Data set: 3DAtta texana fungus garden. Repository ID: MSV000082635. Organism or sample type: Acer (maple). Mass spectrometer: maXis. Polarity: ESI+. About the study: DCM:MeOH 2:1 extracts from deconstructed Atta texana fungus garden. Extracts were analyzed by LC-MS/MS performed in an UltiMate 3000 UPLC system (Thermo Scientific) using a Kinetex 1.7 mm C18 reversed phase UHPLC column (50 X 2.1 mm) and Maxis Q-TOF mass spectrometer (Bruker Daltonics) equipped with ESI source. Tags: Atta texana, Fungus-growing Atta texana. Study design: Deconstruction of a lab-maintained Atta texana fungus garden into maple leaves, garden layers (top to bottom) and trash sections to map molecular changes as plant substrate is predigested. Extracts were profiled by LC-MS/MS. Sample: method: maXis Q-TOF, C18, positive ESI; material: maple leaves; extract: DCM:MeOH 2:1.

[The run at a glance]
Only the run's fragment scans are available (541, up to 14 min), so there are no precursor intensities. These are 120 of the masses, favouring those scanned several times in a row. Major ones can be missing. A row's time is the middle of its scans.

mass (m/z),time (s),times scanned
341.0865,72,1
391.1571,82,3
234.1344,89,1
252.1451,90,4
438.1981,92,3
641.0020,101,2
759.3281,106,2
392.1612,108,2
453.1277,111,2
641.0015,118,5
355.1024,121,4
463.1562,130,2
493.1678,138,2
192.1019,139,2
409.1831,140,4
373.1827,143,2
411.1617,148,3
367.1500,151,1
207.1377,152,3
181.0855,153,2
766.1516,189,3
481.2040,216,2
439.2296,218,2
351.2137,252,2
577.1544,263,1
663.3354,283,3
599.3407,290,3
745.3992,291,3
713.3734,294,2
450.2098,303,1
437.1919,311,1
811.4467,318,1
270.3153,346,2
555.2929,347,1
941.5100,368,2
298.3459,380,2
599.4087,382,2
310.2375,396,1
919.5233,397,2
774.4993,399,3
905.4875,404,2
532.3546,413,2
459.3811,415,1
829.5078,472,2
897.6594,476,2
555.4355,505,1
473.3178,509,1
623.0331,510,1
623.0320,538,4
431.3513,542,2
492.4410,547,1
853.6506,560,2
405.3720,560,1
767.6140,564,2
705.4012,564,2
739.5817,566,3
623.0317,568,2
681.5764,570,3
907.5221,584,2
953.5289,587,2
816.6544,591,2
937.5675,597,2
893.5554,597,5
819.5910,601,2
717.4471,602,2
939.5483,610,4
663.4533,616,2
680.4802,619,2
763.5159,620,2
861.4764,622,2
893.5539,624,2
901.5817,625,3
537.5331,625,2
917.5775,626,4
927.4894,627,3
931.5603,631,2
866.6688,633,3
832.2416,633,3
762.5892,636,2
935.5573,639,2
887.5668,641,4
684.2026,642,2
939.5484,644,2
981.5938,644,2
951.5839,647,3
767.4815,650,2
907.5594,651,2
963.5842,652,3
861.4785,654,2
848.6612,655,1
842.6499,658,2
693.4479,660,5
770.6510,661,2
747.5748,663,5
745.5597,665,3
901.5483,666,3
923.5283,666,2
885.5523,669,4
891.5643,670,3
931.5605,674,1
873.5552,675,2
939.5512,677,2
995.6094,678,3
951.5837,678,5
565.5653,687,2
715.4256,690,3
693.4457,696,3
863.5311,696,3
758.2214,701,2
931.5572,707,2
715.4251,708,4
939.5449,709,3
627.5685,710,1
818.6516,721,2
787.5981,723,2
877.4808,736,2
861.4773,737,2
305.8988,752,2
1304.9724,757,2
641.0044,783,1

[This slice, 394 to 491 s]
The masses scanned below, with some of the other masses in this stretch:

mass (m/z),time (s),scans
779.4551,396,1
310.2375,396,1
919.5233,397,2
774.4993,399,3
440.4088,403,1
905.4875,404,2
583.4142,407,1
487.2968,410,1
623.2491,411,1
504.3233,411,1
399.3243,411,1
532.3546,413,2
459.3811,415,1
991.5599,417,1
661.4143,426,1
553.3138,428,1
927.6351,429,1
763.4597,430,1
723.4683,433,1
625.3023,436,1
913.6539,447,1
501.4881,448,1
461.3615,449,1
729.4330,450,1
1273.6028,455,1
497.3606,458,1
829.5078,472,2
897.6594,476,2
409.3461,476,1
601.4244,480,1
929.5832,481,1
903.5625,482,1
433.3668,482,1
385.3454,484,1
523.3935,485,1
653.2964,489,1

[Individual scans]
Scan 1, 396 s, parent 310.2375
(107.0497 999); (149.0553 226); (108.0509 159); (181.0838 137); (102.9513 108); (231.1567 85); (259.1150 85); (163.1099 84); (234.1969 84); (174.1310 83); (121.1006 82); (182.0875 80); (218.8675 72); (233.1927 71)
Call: Ion formula C18H32NO3+; adduct and structure open.
Assigned peaks: m/z 107.0497 C7H7O+; m/z 121.1006 C9H13+

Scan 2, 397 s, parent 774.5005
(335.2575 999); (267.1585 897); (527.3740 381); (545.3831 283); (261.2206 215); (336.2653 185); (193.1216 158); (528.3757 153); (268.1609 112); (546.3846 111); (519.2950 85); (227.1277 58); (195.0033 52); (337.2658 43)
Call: Ion formula probably C40H72NO13+.
Assigned peaks: m/z 193.1216 C12H17O2+; m/z 227.1277 C12H19O4+; m/z 261.2206 C18H29O+; m/z 267.1585 C15H23O4+; m/z 335.2575 C21H35O3+; m/z 336.2653 C21H36O3+•

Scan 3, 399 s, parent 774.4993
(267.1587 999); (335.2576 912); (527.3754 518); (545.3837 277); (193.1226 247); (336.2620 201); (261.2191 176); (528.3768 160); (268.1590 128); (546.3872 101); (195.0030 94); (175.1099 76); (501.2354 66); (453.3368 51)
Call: Ion formula probably C40H72NO13+.
Assigned peaks: m/z 193.1226 C12H17O2+; m/z 267.1587 C15H23O4+; m/z 335.2576 C21H35O3+; m/z 501.2354 C24H37O11+; m/z 527.3754 C26H55O10+

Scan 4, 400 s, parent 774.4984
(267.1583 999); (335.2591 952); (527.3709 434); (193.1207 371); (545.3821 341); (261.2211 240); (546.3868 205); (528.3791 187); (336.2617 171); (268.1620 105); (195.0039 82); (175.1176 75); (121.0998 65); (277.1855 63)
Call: Ion formula probably C40H72NO13+.
Assigned peaks: m/z 261.2211 C18H29O+; m/z 267.1583 C15H23O4+; m/z 335.2591 C21H35O3+

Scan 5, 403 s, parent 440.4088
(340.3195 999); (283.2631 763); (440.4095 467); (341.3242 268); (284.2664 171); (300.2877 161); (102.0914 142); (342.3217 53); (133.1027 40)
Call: Ion C27H54NO3+, likely [M+H]+ of C27H53NO3; structure open. Likely class: Fatty Acyls.
Assigned peaks: m/z 102.0914 C5H12NO+; m/z 283.2631 C18H35O2+; m/z 300.2877 C18H38NO2+; m/z 340.3195 C21H42NO2+; m/z 440.4095 precursor
Structure candidates for C27H53NO3 [M+H]+, most likely first: CCCCCCCCCCCCCCCC(=O)OCCN1C(C)(C)CC(O)CC1(C)C (in silico), p=0.21; none of these, p=0.79

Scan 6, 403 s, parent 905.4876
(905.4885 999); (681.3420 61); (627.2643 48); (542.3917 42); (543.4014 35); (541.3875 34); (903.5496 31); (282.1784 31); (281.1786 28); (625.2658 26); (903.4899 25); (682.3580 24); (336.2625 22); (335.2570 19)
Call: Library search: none. No formula scored well.

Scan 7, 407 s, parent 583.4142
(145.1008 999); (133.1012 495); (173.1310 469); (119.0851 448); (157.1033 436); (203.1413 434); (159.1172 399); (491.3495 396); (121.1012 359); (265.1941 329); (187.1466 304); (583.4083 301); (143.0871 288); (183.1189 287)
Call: Ion formula C40H55O3+; adduct and structure open. This scan alone may not settle the call.

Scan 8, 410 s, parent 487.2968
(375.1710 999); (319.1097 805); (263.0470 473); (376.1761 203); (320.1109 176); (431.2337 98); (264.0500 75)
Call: Tentatively CC(C)(C)c1cc2c(c(C(C)(C)C)c1)OP(=O)(O)Oc1c(cc(C(C)(C)C)cc1C(C)(C)C)C2 (C29H43O4P, [M+H]+). Likely class: Organic phosphoric acids and derivatives.
Assigned peaks: m/z 263.0470 C13H12O4P+; m/z 319.1097 C17H20O4P+; m/z 375.1710 C21H28O4P+; m/z 431.2337 C25H36O4P+ (loss of C4H8)
Structure candidates for C29H43O4P [M+H]+, most likely first: CC(C)(C)c1cc2c(c(C(C)(C)C)c1)OP(=O)(O)Oc1c(cc(C(C)(C)C)cc1C(C)(C)C)C2, p=0.53; CC(C)(C)c1ccc2c(C(C)(C)C)c1Cc1c(C(C)(C)C)ccc(c1C(C)(C)C)OP(=O)(O)O2, p=0.04; COP1(=O)Oc2c(cc(C(C)(C)C)cc2C(C)(C)C)-c2cc(C(C)(C)C)cc(C(C)(C)C)c2O1, p=0.04; CC(C)(C)c1cc2c(c(C(C)(C)C)c1)Cc1c(cc(C(C)(C)C)cc1C(C)(C)C)OP(=O)(O)O2, p=0.04; none of these, p=0.35

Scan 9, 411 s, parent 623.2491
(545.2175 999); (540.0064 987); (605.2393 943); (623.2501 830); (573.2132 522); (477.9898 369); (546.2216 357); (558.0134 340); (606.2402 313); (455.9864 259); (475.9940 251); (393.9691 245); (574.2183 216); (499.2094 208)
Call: Ion C35H35N4O7+, likely [M+H]+ of C35H34N4O7; structure open.

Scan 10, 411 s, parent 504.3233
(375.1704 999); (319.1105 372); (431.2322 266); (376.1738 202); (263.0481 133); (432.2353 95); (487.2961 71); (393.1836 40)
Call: Appears at about the same time as scan 8, and together they fit one molecule, C29H43O4P, as [M+H]+ there and [M+NH4]+ here. Tentatively CC(C)(C)c1cc2c(c(C(C)(C)C)c1)OP(=O)(O)Oc1c(cc(C(C)(C)C)cc1C(C)(C)C)C2 (C29H43O4P, [M+NH4]+).
Assigned peaks: m/z 319.1105 C17H20O4P+; m/z 375.1704 C21H28O4P+; m/z 431.2322 C25H36O4P+ (loss of C4H11N); m/z 487.2961 C29H44O4P+ (loss of NH3)
Structure candidates for C29H43O4P [M+NH4]+, most likely first: CC(C)(C)c1cc2c(c(C(C)(C)C)c1)OP(=O)(O)Oc1c(cc(C(C)(C)C)cc1C(C)(C)C)C2, p=0.61; none of these, p=0.39

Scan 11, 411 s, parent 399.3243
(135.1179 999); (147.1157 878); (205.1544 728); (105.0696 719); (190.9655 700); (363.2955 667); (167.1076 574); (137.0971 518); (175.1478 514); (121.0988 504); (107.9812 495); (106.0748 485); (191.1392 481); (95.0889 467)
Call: Ion formula probably C27H43O2+.

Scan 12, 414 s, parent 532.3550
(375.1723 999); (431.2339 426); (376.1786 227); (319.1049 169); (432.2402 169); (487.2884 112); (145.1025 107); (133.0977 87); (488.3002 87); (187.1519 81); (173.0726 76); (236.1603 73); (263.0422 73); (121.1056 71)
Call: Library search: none. No formula scored well.

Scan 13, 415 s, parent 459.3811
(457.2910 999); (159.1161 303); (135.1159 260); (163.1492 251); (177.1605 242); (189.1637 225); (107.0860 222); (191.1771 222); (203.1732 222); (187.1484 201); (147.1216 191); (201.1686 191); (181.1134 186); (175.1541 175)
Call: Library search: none. No formula scored well. Low-mass fragments fit 159.1161 C12H15+, 135.1159 C10H15+, 107.0860 C8H11+.

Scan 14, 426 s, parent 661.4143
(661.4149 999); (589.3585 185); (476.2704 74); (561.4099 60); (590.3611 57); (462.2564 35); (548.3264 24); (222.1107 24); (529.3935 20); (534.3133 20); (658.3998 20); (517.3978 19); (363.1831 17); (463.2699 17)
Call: Ion formula probably C33H58N4NaO8+.
Assigned peaks: m/z 463.2699 C26H39O7+; m/z 476.2704 C23H39N3NaO6+; m/z 548.3264 C27H47N3NaO7+; m/z 661.4149 precursor
Structure candidates for C33H58N4O8 [M+Na]+, most likely first: CC(C)CC1NC(=O)C(C(C)C)NC(=O)CC(C)COC(=O)C(CC(C)C)N(C)C(=O)C(C(C)C)NC(=O)C(C(C)C)OC1=O, p=0.38; Sporidesmolide-I, CC(C)CC1N=C(O)C(C(C)C)N=C(O)C(C(C)C)OC(=O)C(CC(C)C)N(C)C(=O)C(C(C)C)N=C(O)C(C(C)C)OC1=O, p=0.04; none of these, p=0.58

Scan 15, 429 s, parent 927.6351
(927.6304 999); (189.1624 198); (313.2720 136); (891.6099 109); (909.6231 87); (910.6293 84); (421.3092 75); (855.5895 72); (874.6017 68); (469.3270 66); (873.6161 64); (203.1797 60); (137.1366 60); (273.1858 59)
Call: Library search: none. No formula scored well. Precursor loses H2O to 909.6231, 2 H2O to 891.6099.

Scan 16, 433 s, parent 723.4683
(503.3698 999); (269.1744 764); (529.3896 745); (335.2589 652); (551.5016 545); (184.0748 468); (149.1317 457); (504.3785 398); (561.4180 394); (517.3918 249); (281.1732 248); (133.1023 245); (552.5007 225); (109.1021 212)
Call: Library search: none. No formula scored well. Precursor loses C6H10O5 to 561.4180. Low-mass fragments fit 149.1317 C11H17+.

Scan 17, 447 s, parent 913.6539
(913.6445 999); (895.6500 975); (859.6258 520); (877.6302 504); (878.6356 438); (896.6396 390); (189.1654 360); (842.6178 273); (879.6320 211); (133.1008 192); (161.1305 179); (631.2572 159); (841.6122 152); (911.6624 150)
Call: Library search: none. No formula scored well. Precursor loses 2 H2O to 877.6302, 3 H2O to 859.6258. Low-mass fragments fit 133.1008 C10H13+.

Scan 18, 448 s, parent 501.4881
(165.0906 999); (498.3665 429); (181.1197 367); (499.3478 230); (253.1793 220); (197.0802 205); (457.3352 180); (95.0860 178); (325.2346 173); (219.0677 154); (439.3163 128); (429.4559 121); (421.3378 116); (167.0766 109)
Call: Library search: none. No formula scored well. Low-mass fragments fit 95.0860 C7H11+.

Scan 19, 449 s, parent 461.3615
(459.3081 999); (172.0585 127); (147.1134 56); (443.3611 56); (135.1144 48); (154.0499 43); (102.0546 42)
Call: Ion formula probably C29H49O4+. Some main peaks are unassigned, so the spectrum may be mixed.

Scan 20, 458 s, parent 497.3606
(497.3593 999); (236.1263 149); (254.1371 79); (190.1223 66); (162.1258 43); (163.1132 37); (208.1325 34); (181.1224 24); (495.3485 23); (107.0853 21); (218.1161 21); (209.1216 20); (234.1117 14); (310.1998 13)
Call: Ion formula probably C30H50NaO4+. Another ion of the same compound would help confirm this.

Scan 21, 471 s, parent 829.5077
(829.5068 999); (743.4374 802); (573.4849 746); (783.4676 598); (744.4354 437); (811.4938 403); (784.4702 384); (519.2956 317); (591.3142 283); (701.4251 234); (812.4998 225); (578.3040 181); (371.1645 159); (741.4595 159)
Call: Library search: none. No formula scored well. Precursor loses H2O to 811.4938, C2H6O to 783.4676.

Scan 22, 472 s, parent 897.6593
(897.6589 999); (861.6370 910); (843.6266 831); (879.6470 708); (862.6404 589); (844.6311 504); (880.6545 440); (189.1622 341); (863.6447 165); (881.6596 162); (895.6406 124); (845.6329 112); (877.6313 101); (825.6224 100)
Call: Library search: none. No formula scored well. Precursor loses H2O to 879.6470, 2 H2O to 861.6370, 3 H2O to 843.6266.

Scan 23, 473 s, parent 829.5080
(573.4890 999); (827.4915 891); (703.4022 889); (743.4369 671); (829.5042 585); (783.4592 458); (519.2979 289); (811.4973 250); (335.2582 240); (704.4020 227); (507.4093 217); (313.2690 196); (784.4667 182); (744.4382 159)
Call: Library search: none. No formula scored well. Precursor loses H2O to 811.4973.

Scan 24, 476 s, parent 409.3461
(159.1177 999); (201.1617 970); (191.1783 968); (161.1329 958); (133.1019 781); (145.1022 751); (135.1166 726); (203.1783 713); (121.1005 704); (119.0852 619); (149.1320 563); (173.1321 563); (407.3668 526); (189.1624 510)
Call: Ion formula C29H45O+; adduct and structure open.
Assigned peaks: m/z 119.0852 C9H11+; m/z 121.1005 C9H13+; m/z 133.1019 C10H13+; m/z 135.1166 C10H15+; m/z 149.1320 C11H17+; m/z 161.1329 C12H17+; m/z 173.1321 C13H17+; m/z 189.1624 C14H21+; m/z 191.1783 C14H23+; m/z 203.1783 C15H23+

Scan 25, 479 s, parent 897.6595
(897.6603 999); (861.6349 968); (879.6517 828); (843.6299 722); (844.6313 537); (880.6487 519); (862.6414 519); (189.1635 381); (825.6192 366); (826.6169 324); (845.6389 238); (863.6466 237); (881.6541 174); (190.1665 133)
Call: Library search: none. No formula scored well. Precursor loses H2O to 879.6517, 2 H2O to 861.6349, 3 H2O to 843.6299.

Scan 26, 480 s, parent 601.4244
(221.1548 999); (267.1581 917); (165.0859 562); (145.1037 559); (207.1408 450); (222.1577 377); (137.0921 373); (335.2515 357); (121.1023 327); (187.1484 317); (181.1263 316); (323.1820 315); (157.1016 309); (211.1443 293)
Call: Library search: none. No formula scored well. Low-mass fragments fit 157.1016 C12H13+.

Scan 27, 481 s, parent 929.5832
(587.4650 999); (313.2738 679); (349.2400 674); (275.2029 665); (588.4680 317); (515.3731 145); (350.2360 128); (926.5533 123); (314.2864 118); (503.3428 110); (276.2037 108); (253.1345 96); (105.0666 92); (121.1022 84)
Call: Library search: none. No formula scored well.

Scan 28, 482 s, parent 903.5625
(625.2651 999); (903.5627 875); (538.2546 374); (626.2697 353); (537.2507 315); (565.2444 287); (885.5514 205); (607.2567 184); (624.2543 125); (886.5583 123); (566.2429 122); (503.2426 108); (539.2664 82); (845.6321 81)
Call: Ion formula probably C55H75N4O7+. This spectrum alone may not be enough to confirm it.
Assigned peaks: m/z 537.2507 C32H33N4O4+; m/z 565.2444 C33H33N4O5+; m/z 566.2429 C34H34N2O6+•; m/z 607.2567 C35H35N4O6+; m/z 624.2543 C35H36N4O7+•; m/z 625.2651 C35H37N4O7+; m/z 885.5514 C55H73N4O6+ (loss of H2O); m/z 886.5583 C55H74N4O6+•; m/z 903.5627 precursor
Structure candidates for C55H74N4O7 [M+H]+, most likely first: C=Cc1c(C)c2cc3nc(c4c5nc(cc6[nH]c(cc1[nH]2)c(C)c6CC)C(C)=C5C(=O)OC4(O)C(=O)OC)C(CCC(=O)OCC=C(C)CCCC(C)CCCC(C)CCCC(C)C)C3C, p=0.11; none of these, p=0.89

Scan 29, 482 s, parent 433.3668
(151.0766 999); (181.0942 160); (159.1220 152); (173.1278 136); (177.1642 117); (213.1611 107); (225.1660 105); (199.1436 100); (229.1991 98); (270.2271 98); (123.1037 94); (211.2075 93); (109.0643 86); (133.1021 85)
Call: Ion formula probably C28H49O3+.

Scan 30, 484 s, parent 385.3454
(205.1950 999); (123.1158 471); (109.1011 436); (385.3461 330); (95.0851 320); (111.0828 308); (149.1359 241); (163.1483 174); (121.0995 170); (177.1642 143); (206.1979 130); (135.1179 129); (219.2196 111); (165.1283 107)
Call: Ion formula C27H45O+; adduct and structure open.
Assigned peaks: m/z 95.0851 C7H11+; m/z 109.1011 C8H13+; m/z 123.1158 C9H15+; m/z 163.1483 C12H19+; m/z 177.1642 C13H21+; m/z 205.1950 C15H25+; m/z 385.3461 precursor

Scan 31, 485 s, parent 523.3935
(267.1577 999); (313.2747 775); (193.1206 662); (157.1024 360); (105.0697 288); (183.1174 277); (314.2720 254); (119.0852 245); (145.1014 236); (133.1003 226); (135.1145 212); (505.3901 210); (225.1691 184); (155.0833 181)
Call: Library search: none. No formula scored well. Low-mass fragments fit 145.1014 C11H13+, 133.1003 C10H13+, 119.0852 C9H11+, 105.0697 C8H9+.

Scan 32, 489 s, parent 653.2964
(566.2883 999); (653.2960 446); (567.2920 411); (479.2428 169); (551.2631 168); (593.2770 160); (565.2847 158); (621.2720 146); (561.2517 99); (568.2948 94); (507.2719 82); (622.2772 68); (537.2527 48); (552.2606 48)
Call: Ion C37H41N4O7+, likely [M+H]+ of C37H40N4O7; structure open. Likely class: Tetrapyrroles and derivatives.
Assigned peaks: m/z 551.2631 C33H35N4O4+; m/z 561.2517 C34H33N4O4+ (loss of C3H8O3); m/z 565.2847 C36H39NO5+•; m/z 593.2770 C35H37N4O5+ (loss of C2H4O2); m/z 621.2720 C36H37N4O6+ (loss of CH4O); m/z 653.2960 precursor
Structure candidates for C37H40N4O7 [M+H]+, most likely first: C=Cc1c(C)c2cc3nc(c4c5nc(cc6[nH]c(cc1[nH]2)c(C)c6CC)C(C)=C5C(=O)OC4(OC)C(=O)OC)C(CCC(=O)OC)C3C, p=0.15; C=Cc1c(C)c2cc3nc(c(C(=O)C(=O)OC)c4nc(cc5[nH]c(cc1[nH]2)c(C)c5CC)C(C)=C4C(=O)OC)C(CCC(=O)OC)C3C (in silico), p=0.05; none of these, p=0.80

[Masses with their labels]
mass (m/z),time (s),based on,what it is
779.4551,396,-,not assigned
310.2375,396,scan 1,C18H32NO3+
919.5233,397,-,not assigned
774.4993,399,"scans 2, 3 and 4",tentatively C40H72NO13+
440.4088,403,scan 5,probably C27H53NO3 [M+H]+
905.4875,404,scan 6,not assigned
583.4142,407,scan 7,probably C40H55O3+
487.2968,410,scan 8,"tentatively CC(C)(C)c1cc2c(c(C(C)(C)C)c1)OP(=O)(O)Oc1c(cc(C(C)(C)C)cc1C(C)(C)C)C2, C29H43O4P [M+H]+, usually a lab contaminant"
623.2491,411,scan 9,probably C35H34N4O7 [M+H]+
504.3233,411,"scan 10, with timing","probably [M+NH4]+ of the molecule that gives 487.2968 (C29H43O4P), usually a lab contaminant"
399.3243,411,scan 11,tentatively C27H43O2+
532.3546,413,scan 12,not assigned
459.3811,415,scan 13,not assigned
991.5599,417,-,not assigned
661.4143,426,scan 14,tentatively C33H58N4NaO8+
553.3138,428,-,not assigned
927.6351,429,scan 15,not assigned
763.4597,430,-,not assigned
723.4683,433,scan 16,not assigned
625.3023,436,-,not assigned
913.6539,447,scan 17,not assigned
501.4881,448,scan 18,not assigned
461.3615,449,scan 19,tentatively C29H49O4+ (the spectrum may be mixed)
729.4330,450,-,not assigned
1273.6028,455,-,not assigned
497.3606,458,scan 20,tentatively C30H50NaO4+
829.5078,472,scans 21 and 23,not assigned
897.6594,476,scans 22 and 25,not assigned
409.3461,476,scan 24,C29H45O+
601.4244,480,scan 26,not assigned
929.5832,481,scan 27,not assigned
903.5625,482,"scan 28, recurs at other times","tentatively C55H75N4O7+ (perhaps background, or a peak's tail)"
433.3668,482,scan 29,tentatively C28H49O3+
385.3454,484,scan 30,C27H45O+
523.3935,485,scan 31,not assigned
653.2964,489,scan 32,probably C37H40N4O7 [M+H]+

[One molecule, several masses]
- At 410 s, 2 masses probably come from one molecule, tentatively CC(C)(C)c1cc2c(c(C(C)(C)C)c1)OP(=O)(O)Oc1c(cc(C(C)(C)C)cc1C(C)(C)C)C2 (C29H43O4P), usually a lab contaminant: 487.2968 [M+H]+ and 504.3233 [M+NH4]+.